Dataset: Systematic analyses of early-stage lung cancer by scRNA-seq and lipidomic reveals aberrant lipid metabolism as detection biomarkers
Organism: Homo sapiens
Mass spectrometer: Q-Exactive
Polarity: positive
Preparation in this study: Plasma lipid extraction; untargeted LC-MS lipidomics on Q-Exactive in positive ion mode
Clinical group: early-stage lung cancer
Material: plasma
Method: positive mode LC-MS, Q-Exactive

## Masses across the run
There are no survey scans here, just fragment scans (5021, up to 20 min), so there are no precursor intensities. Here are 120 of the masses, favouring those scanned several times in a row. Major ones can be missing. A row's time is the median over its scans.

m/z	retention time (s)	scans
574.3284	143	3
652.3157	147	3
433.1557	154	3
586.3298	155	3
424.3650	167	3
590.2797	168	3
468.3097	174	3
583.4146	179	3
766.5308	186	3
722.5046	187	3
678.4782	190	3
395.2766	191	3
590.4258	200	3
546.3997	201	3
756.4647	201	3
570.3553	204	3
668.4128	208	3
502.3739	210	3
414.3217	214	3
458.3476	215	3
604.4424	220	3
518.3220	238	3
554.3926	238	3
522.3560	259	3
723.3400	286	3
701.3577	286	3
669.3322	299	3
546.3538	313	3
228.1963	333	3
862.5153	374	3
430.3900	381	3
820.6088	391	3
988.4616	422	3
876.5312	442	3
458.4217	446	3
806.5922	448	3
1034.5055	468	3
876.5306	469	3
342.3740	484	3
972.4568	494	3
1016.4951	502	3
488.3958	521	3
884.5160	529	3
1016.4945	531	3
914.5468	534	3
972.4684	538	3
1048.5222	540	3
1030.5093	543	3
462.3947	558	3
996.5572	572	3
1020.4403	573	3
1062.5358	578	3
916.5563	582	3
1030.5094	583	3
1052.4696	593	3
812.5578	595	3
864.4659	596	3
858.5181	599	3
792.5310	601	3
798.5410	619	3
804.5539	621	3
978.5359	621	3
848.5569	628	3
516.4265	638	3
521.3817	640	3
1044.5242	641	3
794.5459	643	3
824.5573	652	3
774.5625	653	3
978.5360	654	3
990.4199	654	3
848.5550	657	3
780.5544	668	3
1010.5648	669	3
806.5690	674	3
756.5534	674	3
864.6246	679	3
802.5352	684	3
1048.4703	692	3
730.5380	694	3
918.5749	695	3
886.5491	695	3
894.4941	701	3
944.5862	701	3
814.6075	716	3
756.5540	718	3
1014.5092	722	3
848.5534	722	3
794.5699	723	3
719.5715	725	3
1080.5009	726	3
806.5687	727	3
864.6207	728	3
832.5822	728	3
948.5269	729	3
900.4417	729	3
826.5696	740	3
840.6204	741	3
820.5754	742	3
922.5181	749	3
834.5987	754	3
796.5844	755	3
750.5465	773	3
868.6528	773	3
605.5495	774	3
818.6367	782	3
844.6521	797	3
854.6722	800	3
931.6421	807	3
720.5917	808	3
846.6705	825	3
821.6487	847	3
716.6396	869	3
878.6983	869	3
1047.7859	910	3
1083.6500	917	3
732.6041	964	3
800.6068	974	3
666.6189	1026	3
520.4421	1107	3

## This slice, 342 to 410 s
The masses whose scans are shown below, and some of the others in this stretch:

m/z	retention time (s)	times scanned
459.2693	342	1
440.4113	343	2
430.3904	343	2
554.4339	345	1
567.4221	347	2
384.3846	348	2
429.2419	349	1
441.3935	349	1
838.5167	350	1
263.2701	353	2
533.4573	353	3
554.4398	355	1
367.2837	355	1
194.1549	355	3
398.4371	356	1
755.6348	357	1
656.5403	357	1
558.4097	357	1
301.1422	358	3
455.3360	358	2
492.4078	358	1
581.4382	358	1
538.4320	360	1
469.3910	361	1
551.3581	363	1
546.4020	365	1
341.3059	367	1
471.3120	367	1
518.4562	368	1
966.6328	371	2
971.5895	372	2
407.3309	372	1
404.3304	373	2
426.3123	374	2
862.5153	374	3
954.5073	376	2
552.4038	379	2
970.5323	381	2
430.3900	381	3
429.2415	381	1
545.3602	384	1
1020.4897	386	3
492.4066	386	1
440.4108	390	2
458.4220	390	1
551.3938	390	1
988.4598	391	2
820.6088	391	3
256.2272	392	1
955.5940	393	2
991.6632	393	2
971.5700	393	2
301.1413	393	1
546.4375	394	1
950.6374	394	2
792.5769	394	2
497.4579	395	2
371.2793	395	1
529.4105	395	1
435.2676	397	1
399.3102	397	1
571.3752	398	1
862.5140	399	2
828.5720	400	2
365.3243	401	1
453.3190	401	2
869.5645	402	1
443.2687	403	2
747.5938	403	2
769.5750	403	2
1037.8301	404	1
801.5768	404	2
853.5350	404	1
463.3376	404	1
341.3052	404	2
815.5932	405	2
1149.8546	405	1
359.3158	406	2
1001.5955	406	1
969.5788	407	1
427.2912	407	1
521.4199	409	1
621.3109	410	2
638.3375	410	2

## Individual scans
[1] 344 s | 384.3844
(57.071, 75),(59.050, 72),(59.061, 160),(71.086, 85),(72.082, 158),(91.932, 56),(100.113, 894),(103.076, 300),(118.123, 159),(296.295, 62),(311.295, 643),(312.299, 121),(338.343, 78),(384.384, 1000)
Tentatively Diethylaminoethyl stearate, CCCCCCCCCCCCCCCCCC(=O)OCCN(CC)CC or a related isomer (C24H49NO2, [M+H]+). Confidence 0.59. Likely class: Fatty Acyls.
Peak assignments: 57.071 C4H9+ | 59.050 C3H7O+ | 71.086 C5H11+ | 72.082 C4H10N+ | 100.113 C6H14N+ | 103.076 C5H11O2+ | 118.123 C6H16NO+ | 296.295 C19H38NO+ (loss of C5H12O) | 311.295 C20H39O2+ (loss of C4H11N) | 338.343 C22H44NO+ (loss of C2H6O) | 384.384 C24H50NO2+ (precursor)

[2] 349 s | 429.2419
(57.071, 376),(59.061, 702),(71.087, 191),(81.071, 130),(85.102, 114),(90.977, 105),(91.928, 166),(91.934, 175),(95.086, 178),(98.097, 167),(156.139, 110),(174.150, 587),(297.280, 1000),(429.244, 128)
Small ions: 98.097 C6H12N+, 95.086 C7H11+, 85.102 C6H13+, 81.071 C6H9+, 71.087 C5H11+, 59.061 C2H7N2+, 57.071 C4H9+. Formula candidates: C21H37N2O5S+, score 0.21. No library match.

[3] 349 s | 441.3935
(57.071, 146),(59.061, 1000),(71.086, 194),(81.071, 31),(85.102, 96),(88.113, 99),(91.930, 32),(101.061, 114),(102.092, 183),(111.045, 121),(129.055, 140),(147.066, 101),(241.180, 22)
Ion C27H53O4+, likely [M+H]+ of C27H52O4; structure open. Some main peaks are unassigned, so the spectrum may be mixed.

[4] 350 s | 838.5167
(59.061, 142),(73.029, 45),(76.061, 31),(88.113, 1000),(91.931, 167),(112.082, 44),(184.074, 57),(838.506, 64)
Small ions: 88.113 C5H14N+, 59.061 C2H7N2+. No confident formula. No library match.

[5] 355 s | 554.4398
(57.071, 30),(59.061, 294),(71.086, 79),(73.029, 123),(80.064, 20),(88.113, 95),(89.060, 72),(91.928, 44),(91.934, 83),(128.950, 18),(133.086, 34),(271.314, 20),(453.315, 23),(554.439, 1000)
Small ions: 89.060 C4H9O2+, 88.113 C5H14N+, 73.029 C3H5O2+, 71.086 C5H11+, 59.061 C2H7N2+, 57.071 C4H9+. Commonly read as 89.060 (polyethylene glycol unit), though other structures fit. No confident formula. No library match.

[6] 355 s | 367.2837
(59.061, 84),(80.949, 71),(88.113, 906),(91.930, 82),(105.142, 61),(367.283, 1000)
Small ions: 88.113 C5H14N+, 59.061 C2H7N2+. No confident formula. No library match.

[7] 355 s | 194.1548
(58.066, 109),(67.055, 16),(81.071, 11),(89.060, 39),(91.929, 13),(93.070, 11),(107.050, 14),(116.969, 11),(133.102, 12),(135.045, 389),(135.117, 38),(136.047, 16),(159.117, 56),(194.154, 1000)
Ion C12H20NO+, likely [M+H]+ of C12H19NO; structure open.

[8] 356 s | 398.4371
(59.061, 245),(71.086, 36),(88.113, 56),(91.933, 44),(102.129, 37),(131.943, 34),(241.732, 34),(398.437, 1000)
Small ions: 102.129 C6H16N+, 88.113 C5H14N+, 71.086 C5H11+, 59.061 C2H7N2+. No confident formula. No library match.

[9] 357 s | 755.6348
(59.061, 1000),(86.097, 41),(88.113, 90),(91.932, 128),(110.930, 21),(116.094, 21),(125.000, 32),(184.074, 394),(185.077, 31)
Small ions: 88.113 C5H14N+, 59.061 C2H7N2+. No confident formula. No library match.

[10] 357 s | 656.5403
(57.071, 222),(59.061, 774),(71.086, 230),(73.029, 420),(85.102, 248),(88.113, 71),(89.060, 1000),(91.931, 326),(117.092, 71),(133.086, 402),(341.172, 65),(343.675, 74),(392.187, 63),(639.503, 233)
Small ions: 89.060 C4H9O2+, 88.113 C5H14N+, 85.102 C6H13+, 73.029 C3H5O2+, 71.086 C5H11+, 59.061 C2H7N2+, 57.071 C4H9+. Commonly read as 89.060 (polyethylene glycol unit), though other structures fit. No confident formula. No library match.

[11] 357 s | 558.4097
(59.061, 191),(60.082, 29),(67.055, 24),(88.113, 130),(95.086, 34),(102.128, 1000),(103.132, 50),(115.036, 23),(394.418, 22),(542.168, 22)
Small ions: 102.128 C6H16N+, 88.113 C5H14N+, 59.061 C2H7N2+. No confident formula. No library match.

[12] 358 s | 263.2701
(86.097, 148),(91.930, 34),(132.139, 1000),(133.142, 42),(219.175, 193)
Ion formula probably C14H35N2O2+. Confidence 0.78.
Peak assignments: 86.097 C5H12N+ | 132.139 C7H18NO+

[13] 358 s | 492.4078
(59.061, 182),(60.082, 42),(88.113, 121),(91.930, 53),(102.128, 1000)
Ion formula probably C30H54NO4+. Confidence 0.65.
Peak assignments: 60.082 C3H10N+ | 88.113 C5H14N+ | 102.128 C6H16N+

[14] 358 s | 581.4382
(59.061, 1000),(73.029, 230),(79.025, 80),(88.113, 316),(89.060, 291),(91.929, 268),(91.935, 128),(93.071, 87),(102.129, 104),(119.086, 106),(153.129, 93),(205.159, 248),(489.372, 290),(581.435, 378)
Ion formula probably C41H57O2+. This scan alone may not settle the call. Some main peaks are unassigned, so the spectrum may be mixed.

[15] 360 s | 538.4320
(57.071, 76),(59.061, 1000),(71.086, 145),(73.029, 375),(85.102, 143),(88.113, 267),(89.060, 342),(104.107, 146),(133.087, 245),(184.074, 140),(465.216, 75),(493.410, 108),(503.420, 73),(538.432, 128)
Small ions: 104.107 C5H14NO+, 89.060 C4H9O2+, 88.113 C5H14N+, 85.102 C6H13+, 73.029 C3H5O2+, 71.086 C5H11+, 59.061 C2H7N2+, 57.071 C4H9+. Commonly read as 89.060 (polyethylene glycol unit), though other structures fit. No confident formula. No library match.

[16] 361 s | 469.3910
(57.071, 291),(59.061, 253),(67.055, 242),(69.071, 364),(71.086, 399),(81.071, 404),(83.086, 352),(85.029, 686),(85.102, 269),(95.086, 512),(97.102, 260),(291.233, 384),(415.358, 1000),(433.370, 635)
Ion formula probably C28H53O5+. This scan alone may not settle the call. Confidence 0.69.
Peak assignments: 57.071 C4H9+ | 67.055 C5H7+ | 69.071 C5H9+ | 71.086 C5H11+ | 81.071 C6H9+ | 83.086 C6H11+ | 85.029 C4H5O2+ | 85.102 C6H13+ | 95.086 C7H11+ | 97.102 C7H13+ | 415.358 C28H47O2+ (loss of 3 H2O) | 433.370 C28H49O3+ (loss of 2 H2O)

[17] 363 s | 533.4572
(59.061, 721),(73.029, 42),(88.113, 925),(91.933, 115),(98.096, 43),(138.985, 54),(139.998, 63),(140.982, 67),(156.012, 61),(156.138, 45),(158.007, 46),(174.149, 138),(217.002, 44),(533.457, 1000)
Ion formula probably C32H62NaO4+. Another ion of the same compound would help confirm this. Some main peaks are unassigned, so the spectrum may be mixed.

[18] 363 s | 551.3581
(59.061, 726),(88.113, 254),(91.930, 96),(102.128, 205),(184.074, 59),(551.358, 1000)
Small ions: 102.128 C6H16N+, 88.113 C5H14N+, 59.061 C2H7N2+. No confident formula. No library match.

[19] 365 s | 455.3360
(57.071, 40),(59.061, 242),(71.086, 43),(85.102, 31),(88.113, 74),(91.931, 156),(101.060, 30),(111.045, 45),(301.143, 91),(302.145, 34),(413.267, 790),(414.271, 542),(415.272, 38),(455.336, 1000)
Ion formula probably C24H48NaO6+. Another ion of the same compound would help confirm this. Some main peaks are unassigned, so the spectrum may be mixed.

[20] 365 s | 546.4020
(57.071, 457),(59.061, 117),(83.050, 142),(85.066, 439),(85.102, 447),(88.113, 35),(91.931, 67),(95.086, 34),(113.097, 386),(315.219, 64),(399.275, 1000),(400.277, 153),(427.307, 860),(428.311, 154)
Small ions: 85.102 C6H13+, 59.061 C2H7N2+, 57.071 C4H9+. No confident formula. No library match.

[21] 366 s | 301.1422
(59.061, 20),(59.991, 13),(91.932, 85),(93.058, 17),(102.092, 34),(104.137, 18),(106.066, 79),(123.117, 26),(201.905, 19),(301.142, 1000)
Small ions: 123.117 C9H15+, 106.066 C7H8N+, 59.061 C2H7N2+. No confident formula. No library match.

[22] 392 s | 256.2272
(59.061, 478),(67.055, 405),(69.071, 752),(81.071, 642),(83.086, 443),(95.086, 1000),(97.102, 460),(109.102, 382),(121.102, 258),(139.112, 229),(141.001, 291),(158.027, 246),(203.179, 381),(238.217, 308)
Composition C15H30NO2+; not identified further. Confidence 1.00.
Peak assignments: 67.055 C5H7+ | 69.071 C5H9+ | 81.071 C6H9+ | 83.086 C6H11+ | 95.086 C7H11+ | 97.102 C7H13+ | 109.102 C8H13+ | 121.102 C9H13+ | 139.112 C9H15O+ | 203.179 C15H23+ (loss of 2 H2O + NH3) | 238.217 C15H28NO+ (loss of H2O)

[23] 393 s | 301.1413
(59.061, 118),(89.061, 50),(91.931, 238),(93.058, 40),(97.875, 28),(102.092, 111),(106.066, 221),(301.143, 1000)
Small ions: 106.066 C7H8N+, 89.061 C4H9O2+, 59.061 C2H7N2+. Commonly read as 89.061 (polyethylene glycol unit), though other structures fit. No confident formula. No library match.

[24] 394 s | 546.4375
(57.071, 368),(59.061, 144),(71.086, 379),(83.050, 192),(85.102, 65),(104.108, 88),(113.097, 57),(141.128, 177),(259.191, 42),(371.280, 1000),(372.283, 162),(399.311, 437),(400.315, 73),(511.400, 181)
Ion C30H60NO7+, likely [M+NH4]+ of C30H56O7; structure open. Confidence 1.00.
Chance of each structure for C30H56O7 [M+NH4]+: CCCCCCCCC(=O)OCC(CO)(COC(=O)CCCCCC)COC(=O)CCCCCCCC (in silico) (15%) | something else (85%)
Peak assignments: 57.071 C4H9+ | 71.086 C5H11+ | 83.050 C5H7O+ | 85.102 C6H13+ | 113.097 C7H13O+ | 141.128 C9H17O+ | 259.191 C14H27O4+ | 371.280 C21H39O5+ | 399.311 C23H43O5+ | 511.400 C30H55O6+ (loss of H2O + NH3)

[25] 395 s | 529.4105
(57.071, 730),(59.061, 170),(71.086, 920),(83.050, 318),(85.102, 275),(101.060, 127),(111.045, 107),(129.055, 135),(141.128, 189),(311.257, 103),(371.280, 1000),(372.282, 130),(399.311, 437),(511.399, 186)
Elutes with scan 24, and the two masses fit one molecule, C30H56O7, as [M+NH4]+ there and [M+H]+ here. The ion is then C30H57O7+.
Peak assignments: 57.071 C4H9+ | 71.086 C5H11+ | 83.050 C5H7O+ | 85.102 C6H13+ | 101.060 C5H9O2+ | 111.045 C6H7O2+ | 129.055 C6H9O3+ | 141.128 C9H17O+ | 371.280 C21H39O5+ | 399.311 C23H43O5+ | 511.399 C30H55O6+ (loss of H2O)

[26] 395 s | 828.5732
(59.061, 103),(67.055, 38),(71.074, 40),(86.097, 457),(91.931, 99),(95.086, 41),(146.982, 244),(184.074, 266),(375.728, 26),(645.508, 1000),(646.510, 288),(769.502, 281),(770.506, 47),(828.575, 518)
Tentatively the lipid PC 35:1;O2 (C43H84NO10P, [M+Na]+). Confidence 0.58.
Peak assignments: 86.097 C5H12N+ | 95.086 C7H11+ | 146.982 C2H5NaO4P+ | 769.502 C40H75NaO10P+ (loss of C3H9N) | 828.575 C43H84NNaO10P+ (precursor)

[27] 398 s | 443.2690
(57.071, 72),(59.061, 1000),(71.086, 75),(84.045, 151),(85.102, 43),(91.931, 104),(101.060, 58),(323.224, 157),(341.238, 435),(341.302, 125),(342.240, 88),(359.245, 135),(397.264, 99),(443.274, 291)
Small ions: 84.045 C4H6NO+, 71.086 C5H11+, 59.061 C2H7N2+, 57.071 C4H9+. Commonly read as 84.045 (glutamate or glutamine fragment), though other structures fit. Formula candidates: C21H39N4O4S+, score 0.23. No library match.

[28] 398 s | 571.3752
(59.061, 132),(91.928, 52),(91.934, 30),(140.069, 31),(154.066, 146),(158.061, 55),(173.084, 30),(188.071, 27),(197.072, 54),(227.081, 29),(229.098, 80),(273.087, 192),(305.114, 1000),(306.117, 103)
C33H51N2O6+ fits the precursor's mass; [M+H]+ of C33H50N2O6. Structure not assigned.
Peak assignments: 59.061 C2H7N2+ | 154.066 C11H8N+ | 158.061 C10H8NO+ | 197.072 C12H9N2O+ | 229.098 C13H13N2O2+ | 273.087 C14H13N2O4+ | 305.114 C15H17N2O5+

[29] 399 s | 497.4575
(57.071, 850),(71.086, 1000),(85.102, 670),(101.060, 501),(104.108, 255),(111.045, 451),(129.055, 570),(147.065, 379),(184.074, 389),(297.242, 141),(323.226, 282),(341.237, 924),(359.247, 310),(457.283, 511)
Small ions: 104.108 C5H14NO+, 85.102 C6H13+, 71.086 C5H11+, 57.071 C4H9+. Commonly read as 104.108 (choline), though other structures fit. No confident formula. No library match.

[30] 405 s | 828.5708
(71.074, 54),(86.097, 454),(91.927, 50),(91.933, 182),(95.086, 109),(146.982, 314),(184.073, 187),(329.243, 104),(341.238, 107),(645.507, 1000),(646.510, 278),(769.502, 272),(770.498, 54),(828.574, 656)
Tentatively the lipid PC 35:1;O2 (C43H84NO10P, [M+Na]+). Confidence 0.57.
Peak assignments: 86.097 C5H12N+ | 95.086 C7H11+ | 146.982 C2H5NaO4P+ | 769.502 C40H75NaO10P+ (loss of C3H9N) | 770.498 C39H74NNaO10P+ (loss of C4H10) | 828.574 C43H84NNaO10P+ (precursor)

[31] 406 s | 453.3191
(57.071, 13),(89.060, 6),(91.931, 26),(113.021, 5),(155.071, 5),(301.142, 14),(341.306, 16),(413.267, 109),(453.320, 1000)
Ion formula probably C24H46NaO6+.

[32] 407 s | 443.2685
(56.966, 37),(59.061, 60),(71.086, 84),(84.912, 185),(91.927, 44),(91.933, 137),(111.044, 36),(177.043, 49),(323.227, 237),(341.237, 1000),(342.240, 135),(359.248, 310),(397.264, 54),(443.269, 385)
Small ions: 71.086 C5H11+, 59.061 C2H7N2+. Formula candidates: C21H39N4O4S+, score 0.11. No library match.

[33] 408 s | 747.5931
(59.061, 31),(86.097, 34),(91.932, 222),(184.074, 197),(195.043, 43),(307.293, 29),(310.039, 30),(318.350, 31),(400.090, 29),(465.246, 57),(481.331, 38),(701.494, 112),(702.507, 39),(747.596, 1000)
Small ions: 86.097 C5H12N+, 59.061 C2H7N2+. No confident formula. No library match.

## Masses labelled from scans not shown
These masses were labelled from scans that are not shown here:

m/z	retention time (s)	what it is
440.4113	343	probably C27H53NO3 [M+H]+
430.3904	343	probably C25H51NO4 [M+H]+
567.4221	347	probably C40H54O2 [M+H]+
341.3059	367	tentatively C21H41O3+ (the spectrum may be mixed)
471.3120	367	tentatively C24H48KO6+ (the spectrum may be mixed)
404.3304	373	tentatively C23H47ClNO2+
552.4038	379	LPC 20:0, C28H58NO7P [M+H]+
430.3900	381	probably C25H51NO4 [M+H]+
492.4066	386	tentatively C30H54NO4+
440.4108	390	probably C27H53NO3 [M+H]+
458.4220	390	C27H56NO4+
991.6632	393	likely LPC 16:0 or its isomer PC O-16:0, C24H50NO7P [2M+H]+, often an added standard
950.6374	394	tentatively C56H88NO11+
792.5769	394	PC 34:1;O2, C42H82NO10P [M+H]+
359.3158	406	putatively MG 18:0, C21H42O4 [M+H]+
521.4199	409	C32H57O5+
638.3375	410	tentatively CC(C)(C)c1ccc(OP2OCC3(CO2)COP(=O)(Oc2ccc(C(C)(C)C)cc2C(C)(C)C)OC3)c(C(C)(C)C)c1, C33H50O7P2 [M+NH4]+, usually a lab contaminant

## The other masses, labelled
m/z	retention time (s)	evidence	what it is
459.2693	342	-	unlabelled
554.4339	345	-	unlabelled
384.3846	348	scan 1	tentatively Diethylaminoethyl stearate or an isomer, C24H49NO2 [M+H]+, usually a lab contaminant
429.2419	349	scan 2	unlabelled
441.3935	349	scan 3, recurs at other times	probably C27H52O4 [M+H]+ (the spectrum may be mixed) (perhaps background, or a peak's tail)
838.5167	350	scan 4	unlabelled
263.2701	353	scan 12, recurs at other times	tentatively C14H35N2O2+ (perhaps background, or a peak's tail)
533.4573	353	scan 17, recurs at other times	tentatively C32H62NaO4+ (the spectrum may be mixed) (perhaps background, or a peak's tail)
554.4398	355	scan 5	unlabelled
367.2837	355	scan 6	unlabelled
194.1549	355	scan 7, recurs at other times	probably C12H19NO [M+H]+ (perhaps background, or a peak's tail)
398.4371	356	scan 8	unlabelled
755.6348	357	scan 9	unlabelled
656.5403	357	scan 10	unlabelled
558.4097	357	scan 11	unlabelled
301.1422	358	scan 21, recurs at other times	unlabelled (perhaps background, or a peak's tail)
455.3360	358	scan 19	tentatively C24H48NaO6+ (the spectrum may be mixed)
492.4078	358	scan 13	tentatively C30H54NO4+
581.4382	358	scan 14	tentatively C41H57O2+ (the spectrum may be mixed)
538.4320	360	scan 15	unlabelled
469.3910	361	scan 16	tentatively C28H53O5+
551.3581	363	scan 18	unlabelled
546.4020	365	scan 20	unlabelled
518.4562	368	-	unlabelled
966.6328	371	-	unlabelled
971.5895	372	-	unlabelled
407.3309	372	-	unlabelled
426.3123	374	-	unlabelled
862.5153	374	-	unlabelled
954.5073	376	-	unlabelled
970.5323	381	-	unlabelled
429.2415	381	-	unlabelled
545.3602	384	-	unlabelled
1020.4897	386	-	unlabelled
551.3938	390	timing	probably [M+Na]+ of the molecule that gives 529.4105 (C30H56O7)
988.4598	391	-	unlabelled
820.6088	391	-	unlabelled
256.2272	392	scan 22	C15H30NO2+
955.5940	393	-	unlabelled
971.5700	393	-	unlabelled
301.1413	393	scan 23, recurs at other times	unlabelled (perhaps background, or a peak's tail)
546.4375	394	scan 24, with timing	probably [M+NH4]+ of the molecule that gives 529.4105 (C30H56O7)
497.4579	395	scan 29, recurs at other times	unlabelled (perhaps background, or a peak's tail)
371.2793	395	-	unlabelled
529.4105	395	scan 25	probably C30H56O7 [M+H]+
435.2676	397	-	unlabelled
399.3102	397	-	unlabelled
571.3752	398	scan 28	probably C33H50N2O6 [M+H]+
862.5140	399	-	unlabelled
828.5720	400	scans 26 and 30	tentatively PC 35:1;O2, C43H84NO10P [M+Na]+
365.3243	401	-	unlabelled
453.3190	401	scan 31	tentatively C24H46NaO6+
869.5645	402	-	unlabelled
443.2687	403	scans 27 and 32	unlabelled
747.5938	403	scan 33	unlabelled
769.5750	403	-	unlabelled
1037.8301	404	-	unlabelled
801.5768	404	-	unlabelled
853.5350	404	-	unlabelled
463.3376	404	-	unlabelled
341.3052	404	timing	probably [M+H-H2O]+ of the molecule that gives 359.3158 (putatively MG 18:0)
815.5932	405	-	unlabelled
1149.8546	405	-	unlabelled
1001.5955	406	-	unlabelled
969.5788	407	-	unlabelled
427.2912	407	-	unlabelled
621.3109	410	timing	probably [M+H]+ of the molecule that gives 638.3375 (C33H50O7P2), usually a lab contaminant

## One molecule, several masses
- At 395 s, 3 masses probably come from one molecule, C30H56O7: 529.4105 [M+H]+, 551.3938 [M+Na]+ and 546.4375 [M+NH4]+.
- At 406 s, 2 masses probably come from one molecule, putatively MG 18:0 (C21H42O4): 359.3158 [M+H]+ and 341.3052 [M+H-H2O]+.
- At 410 s, 2 masses probably come from one molecule, tentatively CC(C)(C)c1ccc(OP2OCC3(CO2)COP(=O)(Oc2ccc(C(C)(C)C)cc2C(C)(C)C)OC3)c(C(C)(C)C)c1 (C33H50O7P2), usually a lab contaminant: 638.3375 [M+NH4]+ and 621.3109 [M+H]+.